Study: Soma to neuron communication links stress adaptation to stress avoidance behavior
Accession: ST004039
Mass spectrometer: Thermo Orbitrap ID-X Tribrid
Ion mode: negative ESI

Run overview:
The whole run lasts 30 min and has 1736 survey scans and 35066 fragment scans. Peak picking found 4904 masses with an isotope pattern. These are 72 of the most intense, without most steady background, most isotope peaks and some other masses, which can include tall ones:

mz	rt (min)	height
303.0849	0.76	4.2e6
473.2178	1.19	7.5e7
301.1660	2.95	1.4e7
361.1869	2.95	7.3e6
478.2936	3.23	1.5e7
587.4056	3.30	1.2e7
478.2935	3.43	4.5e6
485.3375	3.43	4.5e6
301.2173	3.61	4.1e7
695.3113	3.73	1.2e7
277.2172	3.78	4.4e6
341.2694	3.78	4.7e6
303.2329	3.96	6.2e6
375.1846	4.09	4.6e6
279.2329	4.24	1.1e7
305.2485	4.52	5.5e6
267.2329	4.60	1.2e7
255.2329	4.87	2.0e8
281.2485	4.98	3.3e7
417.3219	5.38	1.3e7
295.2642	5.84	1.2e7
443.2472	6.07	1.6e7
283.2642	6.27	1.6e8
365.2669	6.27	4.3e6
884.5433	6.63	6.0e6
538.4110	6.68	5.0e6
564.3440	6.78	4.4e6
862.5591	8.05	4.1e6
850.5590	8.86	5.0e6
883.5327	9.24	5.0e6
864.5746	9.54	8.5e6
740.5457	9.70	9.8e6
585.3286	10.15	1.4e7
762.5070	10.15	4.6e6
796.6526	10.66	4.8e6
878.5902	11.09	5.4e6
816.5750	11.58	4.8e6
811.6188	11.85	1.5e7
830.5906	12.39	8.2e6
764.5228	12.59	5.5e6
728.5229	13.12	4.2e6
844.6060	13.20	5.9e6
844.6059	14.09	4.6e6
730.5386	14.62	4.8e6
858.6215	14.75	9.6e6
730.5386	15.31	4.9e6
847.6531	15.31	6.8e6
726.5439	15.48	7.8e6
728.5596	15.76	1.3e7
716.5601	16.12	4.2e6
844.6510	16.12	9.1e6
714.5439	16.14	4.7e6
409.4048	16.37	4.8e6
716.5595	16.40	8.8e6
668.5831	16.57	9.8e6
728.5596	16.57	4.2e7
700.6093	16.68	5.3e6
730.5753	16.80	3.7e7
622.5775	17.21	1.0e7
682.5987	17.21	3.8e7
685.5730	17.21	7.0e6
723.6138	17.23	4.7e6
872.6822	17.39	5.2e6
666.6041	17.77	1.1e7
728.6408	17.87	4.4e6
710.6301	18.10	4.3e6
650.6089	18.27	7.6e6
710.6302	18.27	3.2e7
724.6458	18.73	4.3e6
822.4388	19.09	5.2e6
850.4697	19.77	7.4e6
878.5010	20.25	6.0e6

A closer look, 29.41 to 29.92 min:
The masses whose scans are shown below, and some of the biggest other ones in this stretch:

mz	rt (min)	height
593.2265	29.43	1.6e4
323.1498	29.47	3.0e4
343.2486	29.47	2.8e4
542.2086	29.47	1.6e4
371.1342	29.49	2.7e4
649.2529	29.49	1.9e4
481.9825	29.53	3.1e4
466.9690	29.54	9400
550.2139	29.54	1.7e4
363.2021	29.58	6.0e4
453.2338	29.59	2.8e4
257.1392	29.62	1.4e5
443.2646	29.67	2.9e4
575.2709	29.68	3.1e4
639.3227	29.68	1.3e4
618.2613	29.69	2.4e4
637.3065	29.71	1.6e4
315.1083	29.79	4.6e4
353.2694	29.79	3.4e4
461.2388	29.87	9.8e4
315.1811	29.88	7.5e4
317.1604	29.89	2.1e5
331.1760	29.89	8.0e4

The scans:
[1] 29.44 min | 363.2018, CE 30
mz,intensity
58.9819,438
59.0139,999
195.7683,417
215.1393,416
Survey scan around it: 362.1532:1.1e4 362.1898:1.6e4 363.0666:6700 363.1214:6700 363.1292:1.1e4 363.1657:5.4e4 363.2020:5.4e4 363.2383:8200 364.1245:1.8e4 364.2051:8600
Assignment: Ion formula probably C17H31O8-. Some main peaks are unassigned, so the spectrum may be mixed. The spectrum may be mixed.

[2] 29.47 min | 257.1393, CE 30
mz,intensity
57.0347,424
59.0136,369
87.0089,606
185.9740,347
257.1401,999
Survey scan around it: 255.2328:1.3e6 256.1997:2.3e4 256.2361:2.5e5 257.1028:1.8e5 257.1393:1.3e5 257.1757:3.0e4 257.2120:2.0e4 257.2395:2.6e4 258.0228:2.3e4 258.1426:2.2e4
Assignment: Peaks explained: 87.0089 C3H3O3-, 59.0136 C2H3O2-, 57.0347 C3H5O-. Composition C13H21O5-; not identified further. Estimated probability 0.91.
Structure candidates for C13H22O5 [M-H]-, most likely first: 2-(2,3-dihydroxypropanoyl)-3,7-dimethyloct-6-enoic acid, CC(C)=CCCC(C)C(C(=O)O)C(=O)C(O)CO 0.09; Phomolide H, CCCC1CC(O)C(O)C=CC(OC)CC(=O)O1 0.08; CC1(C)CC2C(OC(C3COC(C)(C)O3)C2O)O1 0.05; something else 0.78

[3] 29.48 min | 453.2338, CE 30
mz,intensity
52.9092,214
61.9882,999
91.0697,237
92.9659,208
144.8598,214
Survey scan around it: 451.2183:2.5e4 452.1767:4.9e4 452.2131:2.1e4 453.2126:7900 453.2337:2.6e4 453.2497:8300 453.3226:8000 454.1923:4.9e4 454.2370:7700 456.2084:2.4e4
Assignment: Ion formula probably C20H37O11-. Another ion of the same compound would help confirm this. Some main peaks are unassigned, so the spectrum may be mixed.

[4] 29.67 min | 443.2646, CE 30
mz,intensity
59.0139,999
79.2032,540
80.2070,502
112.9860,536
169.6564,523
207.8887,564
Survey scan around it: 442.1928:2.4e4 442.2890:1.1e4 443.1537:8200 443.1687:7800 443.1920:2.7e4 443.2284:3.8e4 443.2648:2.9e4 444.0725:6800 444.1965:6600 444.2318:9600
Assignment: Ion formula probably C23H39O8-. Some main peaks are unassigned, so the spectrum may be mixed. The spectrum may be mixed.

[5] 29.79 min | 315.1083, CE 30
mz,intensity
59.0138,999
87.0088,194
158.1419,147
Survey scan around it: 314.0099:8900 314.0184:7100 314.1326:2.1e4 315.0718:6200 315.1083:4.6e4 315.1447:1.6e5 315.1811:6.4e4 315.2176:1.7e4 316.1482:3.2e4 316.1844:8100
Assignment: Fragments: 87.0088 C3H3O3-, 59.0138 C2H3O2-. Composition C14H19O8-; not identified further. Estimated probability 0.90.

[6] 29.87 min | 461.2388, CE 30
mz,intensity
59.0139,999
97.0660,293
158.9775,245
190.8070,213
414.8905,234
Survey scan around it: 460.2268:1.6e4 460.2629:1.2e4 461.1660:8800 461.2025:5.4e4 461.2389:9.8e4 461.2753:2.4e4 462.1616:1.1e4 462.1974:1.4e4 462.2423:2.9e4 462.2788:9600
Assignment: Composition C22H37O10-; not identified further. Estimated probability 0.98.

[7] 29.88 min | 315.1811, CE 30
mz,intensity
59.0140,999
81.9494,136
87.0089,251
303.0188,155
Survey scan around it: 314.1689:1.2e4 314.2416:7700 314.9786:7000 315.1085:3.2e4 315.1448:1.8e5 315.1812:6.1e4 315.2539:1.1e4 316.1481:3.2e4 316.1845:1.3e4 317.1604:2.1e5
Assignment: Fragment formulas: 87.0089 C3H3O3-, 59.0140 C2H3O2-. Composition C16H27O6-; not identified further. Estimated probability 0.97.

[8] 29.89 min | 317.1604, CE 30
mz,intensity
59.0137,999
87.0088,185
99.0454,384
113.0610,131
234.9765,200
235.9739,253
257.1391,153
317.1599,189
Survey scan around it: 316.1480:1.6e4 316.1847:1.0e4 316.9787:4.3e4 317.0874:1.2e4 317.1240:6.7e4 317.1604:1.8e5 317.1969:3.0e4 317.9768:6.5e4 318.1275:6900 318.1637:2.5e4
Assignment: Fragments: 99.0454 C5H7O2-, 87.0088 C3H3O3-, 59.0137 C2H3O2-. Ion formula probably C15H25O7-. Estimated probability 0.84.

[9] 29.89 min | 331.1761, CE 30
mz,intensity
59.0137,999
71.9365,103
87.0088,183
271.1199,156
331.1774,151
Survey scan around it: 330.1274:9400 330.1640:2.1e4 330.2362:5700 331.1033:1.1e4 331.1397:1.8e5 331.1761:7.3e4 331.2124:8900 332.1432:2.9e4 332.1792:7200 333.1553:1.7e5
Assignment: Composition C16H27O7-; not identified further. Estimated probability 0.98.

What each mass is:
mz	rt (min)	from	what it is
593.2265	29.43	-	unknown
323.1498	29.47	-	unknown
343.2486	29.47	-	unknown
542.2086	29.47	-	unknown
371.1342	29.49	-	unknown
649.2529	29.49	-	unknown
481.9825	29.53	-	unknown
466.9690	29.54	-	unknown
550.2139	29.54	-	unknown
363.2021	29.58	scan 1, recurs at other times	tentatively C17H31O8- (the spectrum may be mixed) (perhaps background, or a peak's tail)
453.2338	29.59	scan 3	tentatively C20H37O11- (the spectrum may be mixed)
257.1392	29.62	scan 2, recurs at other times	C13H21O5- (perhaps background, or a peak's tail)
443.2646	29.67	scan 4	tentatively C23H39O8- (the spectrum may be mixed)
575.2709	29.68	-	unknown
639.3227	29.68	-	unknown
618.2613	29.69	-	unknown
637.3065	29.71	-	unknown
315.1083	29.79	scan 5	C14H19O8-
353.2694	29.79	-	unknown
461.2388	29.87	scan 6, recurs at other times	C22H37O10- (perhaps background, or a peak's tail)
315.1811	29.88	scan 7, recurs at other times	C16H27O6- (perhaps background, or a peak's tail)
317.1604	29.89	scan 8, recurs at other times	tentatively C15H25O7- (perhaps background, or a peak's tail)
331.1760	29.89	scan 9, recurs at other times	C16H27O7- (perhaps background, or a peak's tail)